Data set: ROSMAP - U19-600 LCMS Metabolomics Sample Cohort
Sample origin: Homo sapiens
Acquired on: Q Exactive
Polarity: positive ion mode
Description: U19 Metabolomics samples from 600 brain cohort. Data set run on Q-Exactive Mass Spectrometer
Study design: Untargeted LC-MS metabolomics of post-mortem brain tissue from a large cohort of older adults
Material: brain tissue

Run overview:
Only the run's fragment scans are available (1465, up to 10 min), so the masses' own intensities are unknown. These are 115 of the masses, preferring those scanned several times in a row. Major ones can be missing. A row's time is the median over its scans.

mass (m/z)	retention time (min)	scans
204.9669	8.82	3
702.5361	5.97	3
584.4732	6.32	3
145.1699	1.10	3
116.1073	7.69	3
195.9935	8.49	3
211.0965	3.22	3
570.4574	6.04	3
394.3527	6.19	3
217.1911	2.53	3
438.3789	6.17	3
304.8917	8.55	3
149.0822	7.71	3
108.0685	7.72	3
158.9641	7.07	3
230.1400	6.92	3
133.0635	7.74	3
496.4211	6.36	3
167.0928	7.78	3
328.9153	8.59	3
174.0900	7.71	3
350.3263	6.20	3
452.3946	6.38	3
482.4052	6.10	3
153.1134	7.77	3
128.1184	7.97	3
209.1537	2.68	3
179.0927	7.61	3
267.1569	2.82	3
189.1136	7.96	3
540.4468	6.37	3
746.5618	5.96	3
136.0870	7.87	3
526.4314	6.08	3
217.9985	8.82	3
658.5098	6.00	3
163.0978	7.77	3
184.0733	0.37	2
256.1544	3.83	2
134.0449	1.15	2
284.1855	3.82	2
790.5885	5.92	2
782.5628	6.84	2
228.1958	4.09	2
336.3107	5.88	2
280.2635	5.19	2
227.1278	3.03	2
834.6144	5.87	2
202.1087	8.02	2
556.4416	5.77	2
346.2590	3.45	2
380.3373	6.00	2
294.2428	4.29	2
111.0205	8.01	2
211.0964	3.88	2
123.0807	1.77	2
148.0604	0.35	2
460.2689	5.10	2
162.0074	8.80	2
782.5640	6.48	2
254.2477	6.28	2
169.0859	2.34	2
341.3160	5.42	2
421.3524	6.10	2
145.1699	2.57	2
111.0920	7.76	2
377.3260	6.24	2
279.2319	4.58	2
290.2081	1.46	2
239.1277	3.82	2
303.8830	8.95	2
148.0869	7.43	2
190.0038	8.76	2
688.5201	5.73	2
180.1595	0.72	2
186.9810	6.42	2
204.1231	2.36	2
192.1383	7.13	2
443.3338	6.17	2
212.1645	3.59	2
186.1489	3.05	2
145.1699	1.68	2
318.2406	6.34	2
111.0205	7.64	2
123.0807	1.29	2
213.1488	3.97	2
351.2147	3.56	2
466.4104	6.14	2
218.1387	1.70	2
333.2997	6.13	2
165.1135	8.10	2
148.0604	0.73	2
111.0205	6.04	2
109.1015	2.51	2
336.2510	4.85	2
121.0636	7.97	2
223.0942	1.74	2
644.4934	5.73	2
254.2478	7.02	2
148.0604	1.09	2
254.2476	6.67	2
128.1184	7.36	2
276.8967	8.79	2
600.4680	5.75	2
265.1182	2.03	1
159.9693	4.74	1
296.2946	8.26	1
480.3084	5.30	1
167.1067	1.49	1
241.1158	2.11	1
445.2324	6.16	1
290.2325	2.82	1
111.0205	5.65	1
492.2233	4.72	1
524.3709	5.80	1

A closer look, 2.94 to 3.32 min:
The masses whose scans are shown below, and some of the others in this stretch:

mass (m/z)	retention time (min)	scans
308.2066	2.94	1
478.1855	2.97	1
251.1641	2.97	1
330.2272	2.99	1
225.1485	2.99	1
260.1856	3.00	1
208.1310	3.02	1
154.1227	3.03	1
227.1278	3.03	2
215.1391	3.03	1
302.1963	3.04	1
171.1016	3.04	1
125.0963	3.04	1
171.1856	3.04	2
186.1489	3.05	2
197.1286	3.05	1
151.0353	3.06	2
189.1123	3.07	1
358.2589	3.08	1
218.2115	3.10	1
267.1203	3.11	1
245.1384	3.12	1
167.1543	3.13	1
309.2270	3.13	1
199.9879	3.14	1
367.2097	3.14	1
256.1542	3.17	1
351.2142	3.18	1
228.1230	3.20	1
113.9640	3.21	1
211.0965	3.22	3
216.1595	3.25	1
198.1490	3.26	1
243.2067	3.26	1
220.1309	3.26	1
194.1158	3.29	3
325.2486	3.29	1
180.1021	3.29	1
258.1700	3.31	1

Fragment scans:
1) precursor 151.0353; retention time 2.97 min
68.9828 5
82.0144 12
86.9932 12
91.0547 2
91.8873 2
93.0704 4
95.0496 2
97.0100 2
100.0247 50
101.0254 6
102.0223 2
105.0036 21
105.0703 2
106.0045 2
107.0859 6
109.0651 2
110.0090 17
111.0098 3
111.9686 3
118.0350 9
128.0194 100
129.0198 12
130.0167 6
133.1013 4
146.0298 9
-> Probably not a sample metabolite as such: magnesium adduct ion, MgC5H7N2O2+. Estimated probability 0.79.

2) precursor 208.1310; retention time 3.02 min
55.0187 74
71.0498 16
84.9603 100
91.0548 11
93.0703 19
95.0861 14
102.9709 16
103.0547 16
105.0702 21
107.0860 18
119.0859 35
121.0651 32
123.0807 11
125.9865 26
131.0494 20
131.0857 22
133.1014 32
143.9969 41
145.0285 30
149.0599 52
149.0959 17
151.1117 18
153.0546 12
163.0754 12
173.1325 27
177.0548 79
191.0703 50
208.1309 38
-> The ion is C10H19NNaO2+. This ion alone may not settle the call. Some main peaks are unassigned, so the spectrum may be mixed.

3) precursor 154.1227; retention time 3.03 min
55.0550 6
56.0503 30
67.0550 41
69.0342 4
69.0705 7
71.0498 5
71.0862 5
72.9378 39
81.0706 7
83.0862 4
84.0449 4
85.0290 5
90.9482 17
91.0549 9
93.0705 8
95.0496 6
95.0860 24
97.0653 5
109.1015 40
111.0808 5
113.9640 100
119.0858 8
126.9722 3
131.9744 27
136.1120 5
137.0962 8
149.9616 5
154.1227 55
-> The ion is C9H16NO+.

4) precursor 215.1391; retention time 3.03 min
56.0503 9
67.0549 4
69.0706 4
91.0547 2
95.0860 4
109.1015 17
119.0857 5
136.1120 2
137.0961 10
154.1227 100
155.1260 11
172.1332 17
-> Likely Dethiobiotin, CC1NC(=O)NC1CCCCCC(=O)O (C10H18N2O3, [M+H]+). Estimated probability 0.78.
Chance of each structure for C10H18N2O3 [M+H]+:
  Dethiobiotin, CC1NC(=O)NC1CCCCCC(=O)O 78%
  none of these 22%
Peak formulas, by exact mass:
  172.1332 C9H18NO2+ (HNCO lost)
  154.1227 C9H16NO+ (CH3NO2 lost)
  137.0961 C9H13O+ (CH6N2O2 lost)
  119.0857 C9H11+
  109.1015 C8H13+
  69.0706 C5H9+
  67.0549 C5H7+
  56.0503 C3H6N+

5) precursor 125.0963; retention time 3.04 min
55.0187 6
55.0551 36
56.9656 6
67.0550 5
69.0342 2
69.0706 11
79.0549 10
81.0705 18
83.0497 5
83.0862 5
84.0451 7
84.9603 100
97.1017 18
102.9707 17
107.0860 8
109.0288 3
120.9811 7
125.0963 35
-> Ion C8H13O+, likely [M+H]+ of C8H12O; structure open.

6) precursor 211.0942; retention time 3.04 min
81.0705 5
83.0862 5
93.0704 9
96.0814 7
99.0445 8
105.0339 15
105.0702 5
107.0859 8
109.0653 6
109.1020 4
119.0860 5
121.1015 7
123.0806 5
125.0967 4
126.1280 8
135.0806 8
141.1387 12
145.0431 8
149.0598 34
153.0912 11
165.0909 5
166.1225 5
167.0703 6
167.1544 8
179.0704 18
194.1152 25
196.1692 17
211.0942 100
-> Tentative composition C9H16NaO4+. This scan alone may not settle the call.

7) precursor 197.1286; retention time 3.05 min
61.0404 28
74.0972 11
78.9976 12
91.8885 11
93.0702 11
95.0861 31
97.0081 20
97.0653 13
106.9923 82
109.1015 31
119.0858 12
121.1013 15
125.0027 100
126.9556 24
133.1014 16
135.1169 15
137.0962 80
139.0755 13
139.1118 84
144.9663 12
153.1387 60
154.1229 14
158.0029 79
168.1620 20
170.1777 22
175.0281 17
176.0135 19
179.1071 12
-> Tentative composition C10H17N2O2+.

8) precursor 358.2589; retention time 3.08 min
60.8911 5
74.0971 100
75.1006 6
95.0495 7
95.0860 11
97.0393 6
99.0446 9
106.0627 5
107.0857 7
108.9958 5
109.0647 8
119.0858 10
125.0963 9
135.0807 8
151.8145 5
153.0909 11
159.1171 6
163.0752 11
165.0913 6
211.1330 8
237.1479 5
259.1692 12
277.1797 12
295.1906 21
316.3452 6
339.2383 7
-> Tentative composition C19H36NO5+. Estimated probability 0.81.
Peak formulas, by exact mass:
  295.1906 C17H27O4+
  277.1797 C17H25O3+
  259.1692 C17H23O2+
  211.1330 C12H19O3+
  165.0913 C10H13O2+
  163.0752 C10H11O2+
  159.1171 C12H15+
  153.0909 C9H13O2+
  135.0807 C9H11O+
  125.0963 C8H13O+
  119.0858 C9H11+
  109.0647 C7H9O+
  107.0857 C8H11+
  99.0446 C5H7O2+
  95.0860 C7H11+
  95.0495 C6H7O+

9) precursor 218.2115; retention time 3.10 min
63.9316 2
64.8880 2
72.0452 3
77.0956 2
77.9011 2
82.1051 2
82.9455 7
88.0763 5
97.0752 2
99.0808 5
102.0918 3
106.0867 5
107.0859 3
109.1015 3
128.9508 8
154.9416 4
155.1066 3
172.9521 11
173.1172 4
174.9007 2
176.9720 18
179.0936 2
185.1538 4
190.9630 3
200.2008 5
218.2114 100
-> The ion is C12H28NO2+.

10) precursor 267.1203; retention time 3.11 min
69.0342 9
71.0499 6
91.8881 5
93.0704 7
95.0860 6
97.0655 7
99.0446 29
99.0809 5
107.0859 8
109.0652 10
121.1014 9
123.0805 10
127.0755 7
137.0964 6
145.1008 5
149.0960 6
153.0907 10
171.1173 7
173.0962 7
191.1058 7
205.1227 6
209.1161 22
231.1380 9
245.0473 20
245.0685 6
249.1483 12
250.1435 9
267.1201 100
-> Ion C12H20NaO5+, likely [M+Na]+ of C12H20O5; structure open. This scan alone may not settle the call. Estimated probability 0.77.
Peak formulas, by exact mass:
  267.1201 C12H20NaO5+ (precursor)
  209.1161 C10H18NaO3+ (C2H2O2 lost)
  173.0962 C12H13O+
  153.0907 C9H13O2+
  149.0960 C10H13O+
  145.1008 C11H13+
  137.0964 C9H13O+
  127.0755 C7H11O2+
  123.0805 C8H11O+
  121.1014 C9H13+
  109.0652 C7H9O+
  107.0859 C8H11+
  99.0809 C6H11O+
  99.0446 C5H7O2+
  97.0655 C6H9O+
  95.0860 C7H11+
  93.0704 C7H9+
  71.0499 C4H7O+
  69.0342 C4H5O+

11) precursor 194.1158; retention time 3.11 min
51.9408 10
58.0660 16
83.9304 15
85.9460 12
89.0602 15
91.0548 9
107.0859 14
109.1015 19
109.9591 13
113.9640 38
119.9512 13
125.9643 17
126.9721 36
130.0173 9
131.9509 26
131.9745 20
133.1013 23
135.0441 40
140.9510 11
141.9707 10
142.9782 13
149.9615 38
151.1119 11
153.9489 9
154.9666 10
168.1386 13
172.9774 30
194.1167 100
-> Reads as inorganic or metal-containing ion. This scan alone may not settle the call. Estimated probability 0.78.

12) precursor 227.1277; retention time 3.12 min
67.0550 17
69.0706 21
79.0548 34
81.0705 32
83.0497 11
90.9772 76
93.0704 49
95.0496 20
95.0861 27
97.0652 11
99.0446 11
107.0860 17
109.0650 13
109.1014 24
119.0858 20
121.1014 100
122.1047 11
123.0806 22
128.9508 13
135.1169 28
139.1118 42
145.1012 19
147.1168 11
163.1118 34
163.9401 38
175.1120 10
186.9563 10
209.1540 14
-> Ion C12H19O4+, likely [M+H]+ of C12H18O4; structure open. Estimated probability 0.84.
Peak formulas, by exact mass:
  163.1118 C11H15O+ (CH2O2 + H2O lost)
  147.1168 C11H15+ (CH4O4 lost)
  145.1012 C11H13+
  139.1118 C9H15O+ (C3H4O3 lost)
  135.1169 C10H15+ (C2H4O4 lost)
  123.0806 C8H11O+
  121.1014 C9H13+
  119.0858 C9H11+
  109.1014 C8H13+
  109.0650 C7H9O+
  107.0860 C8H11+
  99.0446 C5H7O2+
  97.0652 C6H9O+
  95.0861 C7H11+
  95.0496 C6H7O+
  93.0704 C7H9+
  83.0497 C5H7O+
  81.0705 C6H9+
  79.0548 C6H7+
  69.0706 C5H9+
  67.0550 C5H7+

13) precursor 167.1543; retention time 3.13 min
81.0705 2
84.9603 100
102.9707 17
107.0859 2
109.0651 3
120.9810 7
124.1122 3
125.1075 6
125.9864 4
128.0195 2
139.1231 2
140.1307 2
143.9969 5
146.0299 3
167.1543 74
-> Tentative composition C10H19N2+. The call may need more than this one scan. Some main peaks are unassigned, so the spectrum may be mixed.

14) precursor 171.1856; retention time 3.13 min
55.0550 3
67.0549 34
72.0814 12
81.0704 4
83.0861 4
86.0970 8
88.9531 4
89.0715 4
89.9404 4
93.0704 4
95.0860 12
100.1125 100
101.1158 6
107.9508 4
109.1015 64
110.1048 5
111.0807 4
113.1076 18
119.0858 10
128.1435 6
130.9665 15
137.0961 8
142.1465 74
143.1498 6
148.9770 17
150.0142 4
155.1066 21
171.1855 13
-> Ion C10H23N2+, likely [M+H]+ of C10H22N2; structure open. Estimated probability 0.84.
Peak formulas, by exact mass:
  171.1855 C10H23N2+ (precursor)
  128.1435 C8H18N+ (C2H5N lost)
  113.1076 C6H13N2+ (C4H10 lost)
  100.1125 C6H14N+ (C4H9N lost)
  86.0970 C5H12N+ (C5H11N lost)
  83.0861 C6H11+ (C4H12N2 lost)
  72.0814 C4H10N+ (C6H13N lost)
  67.0549 C5H7+

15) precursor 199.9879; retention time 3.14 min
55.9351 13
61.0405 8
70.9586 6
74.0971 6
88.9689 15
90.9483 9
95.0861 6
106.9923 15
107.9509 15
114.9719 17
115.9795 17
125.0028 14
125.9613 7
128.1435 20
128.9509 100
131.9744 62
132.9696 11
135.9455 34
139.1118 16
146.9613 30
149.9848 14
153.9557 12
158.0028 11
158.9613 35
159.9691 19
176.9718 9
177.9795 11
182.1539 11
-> Reads as inorganic or metal-containing ion. Estimated probability 0.80.

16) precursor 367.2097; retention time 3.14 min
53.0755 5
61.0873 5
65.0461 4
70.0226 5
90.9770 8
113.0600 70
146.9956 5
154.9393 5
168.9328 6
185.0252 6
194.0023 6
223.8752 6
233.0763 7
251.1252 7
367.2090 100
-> Tentative composition C18H32NaO6+. This scan alone may not settle the call. Estimated probability 0.74.
Peak formulas, by exact mass:
  367.2090 C18H32NaO6+ (precursor)
  251.1252 C12H20NaO4+
  113.0600 C6H9O2+

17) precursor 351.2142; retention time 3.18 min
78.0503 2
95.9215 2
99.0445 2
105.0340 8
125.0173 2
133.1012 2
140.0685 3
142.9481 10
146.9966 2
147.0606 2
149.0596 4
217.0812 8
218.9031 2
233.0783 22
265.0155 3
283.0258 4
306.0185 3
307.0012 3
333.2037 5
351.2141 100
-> Tentative composition C18H32NaO5+.

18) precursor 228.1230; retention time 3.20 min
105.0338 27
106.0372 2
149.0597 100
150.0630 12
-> Likely 2-(2-Hydroxyethoxy)ethyl benzoate, O=C(OCCOCCO)c1ccccc1 (C11H14O4, [M+NH4]+). Estimated probability 0.82. Class: Benzene and substituted derivatives.
Chance of each structure for C11H14O4 [M+NH4]+:
  2-(2-Hydroxyethoxy)ethyl benzoate, O=C(OCCOCCO)c1ccccc1 82%
  none of these 18%
Peak formulas, by exact mass:
  149.0597 C9H9O2+
  105.0338 C7H5O+ benzoyl

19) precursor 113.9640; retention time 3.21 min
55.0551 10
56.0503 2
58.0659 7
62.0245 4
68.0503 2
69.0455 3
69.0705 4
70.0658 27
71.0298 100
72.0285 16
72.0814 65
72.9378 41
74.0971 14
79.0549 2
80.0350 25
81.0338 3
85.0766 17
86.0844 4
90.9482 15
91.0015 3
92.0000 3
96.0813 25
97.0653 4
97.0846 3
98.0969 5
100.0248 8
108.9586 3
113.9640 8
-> Probably not a sample metabolite as such: iron adduct ion, FeC2H4NO+. This scan alone may not settle the call. Estimated probability 0.95.

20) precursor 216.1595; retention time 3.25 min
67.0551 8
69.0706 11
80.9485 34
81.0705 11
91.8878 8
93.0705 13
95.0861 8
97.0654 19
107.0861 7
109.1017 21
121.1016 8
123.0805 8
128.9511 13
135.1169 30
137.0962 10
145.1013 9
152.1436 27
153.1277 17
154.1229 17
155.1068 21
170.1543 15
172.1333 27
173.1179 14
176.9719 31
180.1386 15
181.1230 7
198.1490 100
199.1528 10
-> Ion C11H22NO3+, likely [M+H]+ of C11H21NO3; structure open. Estimated probability 0.86.
Chance of each structure for C11H21NO3 [M+H]+:
  11-amino-11-oxoundecanoic acid, NC(=O)CCCCCCCCCC(=O)O (in silico) 17%
  none of these 83%
Peak formulas, by exact mass:
  198.1490 C11H20NO2+ (H2O lost)
  181.1230 C11H17O2+ (H2O + NH3 lost)
  180.1386 C11H18NO+ (2 H2O lost)
  173.1179 C9H17O3+ (C2H5N lost)
  172.1333 C9H18NO2+ (C2H4O lost)
  170.1543 C10H20NO+ (CH2O2 lost)
  155.1068 C9H15O2+ (C2H7NO lost)
  154.1229 C9H16NO+ (C2H6O2 lost)
  153.1277 C10H17O+ (CH5NO2 lost)
  152.1436 C10H18N+ (CH2O2 + H2O lost)
  145.1013 C11H13+
  137.0962 C9H13O+
  135.1169 C10H15+
  123.0805 C8H11O+
  121.1016 C9H13+
  109.1017 C8H13+
  107.0861 C8H11+
  97.0654 C6H9O+
  95.0861 C7H11+
  93.0705 C7H9+
  81.0705 C6H9+
  69.0706 C5H9+
  67.0551 C5H7+

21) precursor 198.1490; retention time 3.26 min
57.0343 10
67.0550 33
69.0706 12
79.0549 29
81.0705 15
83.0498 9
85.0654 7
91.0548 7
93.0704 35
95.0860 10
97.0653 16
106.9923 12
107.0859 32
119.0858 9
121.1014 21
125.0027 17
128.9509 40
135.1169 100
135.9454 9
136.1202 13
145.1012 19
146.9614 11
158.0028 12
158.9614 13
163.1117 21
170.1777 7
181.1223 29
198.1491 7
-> Appears at about the same time as scan 20, and the two masses fit one molecule, C11H21NO3, as [M+H]+ there and [M+H-H2O]+ here. That would make the ion C11H20NO2+.
Peak formulas, by exact mass:
  198.1491 C11H20NO2+ (precursor)
  181.1223 C11H17O2+ (NH3 lost)
  163.1117 C11H15O+ (H2O + NH3 lost)
  145.1012 C11H13+ (2 H2O + NH3 lost)
  135.1169 C10H15+ (CH5NO2 lost)
  121.1014 C9H13+ (C2H7NO2 lost)
  119.0858 C9H11+
  107.0859 C8H11+ (C3H9NO2 lost)
  97.0653 C6H9O+
  95.0860 C7H11+
  93.0704 C7H9+
  91.0548 C7H7+
  85.0654 C5H9O+
  83.0498 C5H7O+
  81.0705 C6H9+
  79.0549 C6H7+
  69.0706 C5H9+
  67.0550 C5H7+
  57.0343 C3H5O+

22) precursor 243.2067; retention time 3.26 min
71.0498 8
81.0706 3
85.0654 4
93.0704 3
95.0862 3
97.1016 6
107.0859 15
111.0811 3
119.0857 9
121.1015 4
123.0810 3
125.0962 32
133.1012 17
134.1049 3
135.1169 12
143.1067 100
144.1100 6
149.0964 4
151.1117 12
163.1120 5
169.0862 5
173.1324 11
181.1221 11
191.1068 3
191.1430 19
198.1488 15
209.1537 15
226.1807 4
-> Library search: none. Tentative formulas, best first: C13H27N2O2+, score 0.77. If right, neutral C13H26N2O2, [M+H]+. If C13H27N2O2+: fragments: 198.1488 C11H20NO2+, 151.1117 C10H15O+, 143.1067 C8H15O2+, 135.1169 C10H15+, 133.1012 C10H13+, 125.0962 C8H13O+, 121.1015 C9H13+, 119.0857 C9H11+, 107.0859 C8H11+, 97.1016 C7H13+, 85.0654 C5H9O+, 71.0498 C4H7O+. Precursor loses C2H7N to 198.1488.

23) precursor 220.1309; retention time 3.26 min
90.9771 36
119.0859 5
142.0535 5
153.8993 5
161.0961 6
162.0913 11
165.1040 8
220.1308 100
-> Reads as inorganic or metal-containing ion. This scan alone may not settle the call. Estimated probability 0.78.

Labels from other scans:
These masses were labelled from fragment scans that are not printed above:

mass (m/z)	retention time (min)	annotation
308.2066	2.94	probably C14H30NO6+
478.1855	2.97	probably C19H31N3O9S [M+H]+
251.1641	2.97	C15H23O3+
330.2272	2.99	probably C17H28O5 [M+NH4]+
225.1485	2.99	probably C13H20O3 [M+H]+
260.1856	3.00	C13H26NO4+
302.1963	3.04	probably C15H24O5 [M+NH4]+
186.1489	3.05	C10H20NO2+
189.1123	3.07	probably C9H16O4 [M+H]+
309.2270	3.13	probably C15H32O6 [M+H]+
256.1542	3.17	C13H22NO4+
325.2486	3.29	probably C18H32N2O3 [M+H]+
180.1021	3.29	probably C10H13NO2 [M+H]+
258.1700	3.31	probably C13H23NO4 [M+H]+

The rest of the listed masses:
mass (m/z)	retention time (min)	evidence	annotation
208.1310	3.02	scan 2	probably C10H19NNaO2+ (the spectrum may be mixed)
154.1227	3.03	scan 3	probably C9H16NO+
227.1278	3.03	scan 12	probably C12H18O4 [M+H]+
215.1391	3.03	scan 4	likely Dethiobiotin, C10H18N2O3 [M+H]+
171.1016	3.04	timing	probably [M+H-H2O]+ of the molecule that gives 189.1123 (C9H16O4)
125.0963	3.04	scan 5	probably C8H12O [M+H]+
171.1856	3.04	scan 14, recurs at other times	probably C10H22N2 [M+H]+ (perhaps background, or a peak's tail)
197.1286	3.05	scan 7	tentatively C10H17N2O2+
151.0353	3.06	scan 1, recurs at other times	probably a magnesium adduct ion (perhaps background, or a peak's tail)
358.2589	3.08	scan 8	tentatively C19H36NO5+
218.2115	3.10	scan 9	probably C12H28NO2+
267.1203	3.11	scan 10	probably C12H20O5 [M+Na]+
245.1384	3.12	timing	probably [M+H]+ of the molecule that gives 267.1203 (C12H20O5)
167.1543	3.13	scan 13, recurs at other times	tentatively C10H19N2+ (the spectrum may be mixed) (perhaps background, or a peak's tail)
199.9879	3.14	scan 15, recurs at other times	probably an inorganic or metal-containing ion (perhaps background, or a peak's tail)
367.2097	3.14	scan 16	tentatively C18H32NaO6+
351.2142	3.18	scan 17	tentatively C18H32NaO5+
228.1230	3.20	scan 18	likely 2-(2-Hydroxyethoxy)ethyl benzoate, C11H14O4 [M+NH4]+, usually a lab contaminant
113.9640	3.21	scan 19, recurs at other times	probably an iron adduct ion (perhaps background, or a peak's tail)
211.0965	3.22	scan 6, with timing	tentatively C9H16NaO4+, though it may just be [M+H]+ of the molecule that gives 228.1230 (likely 2-(2-Hydroxyethoxy)ethyl benzoate), usually a lab contaminant
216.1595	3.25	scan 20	probably C11H21NO3 [M+H]+
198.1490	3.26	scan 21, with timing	probably [M+H-H2O]+ of the molecule that gives 216.1595 (C11H21NO3)
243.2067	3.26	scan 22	not assigned
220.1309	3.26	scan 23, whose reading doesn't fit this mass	not assigned
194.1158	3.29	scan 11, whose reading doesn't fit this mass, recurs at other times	not assigned (perhaps background, or a peak's tail)

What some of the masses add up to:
- At 3.07 min, 2 masses probably come from one molecule, C9H16O4: 189.1123 [M+H]+ and 171.1016 [M+H-H2O]+.
- At 3.11 min, 2 masses probably come from one molecule, C12H20O5: 267.1203 [M+Na]+ and 245.1384 [M+H]+.
- At 3.25 min, 2 masses probably come from one molecule, C11H21NO3: 216.1595 [M+H]+ and 198.1490 [M+H-H2O]+.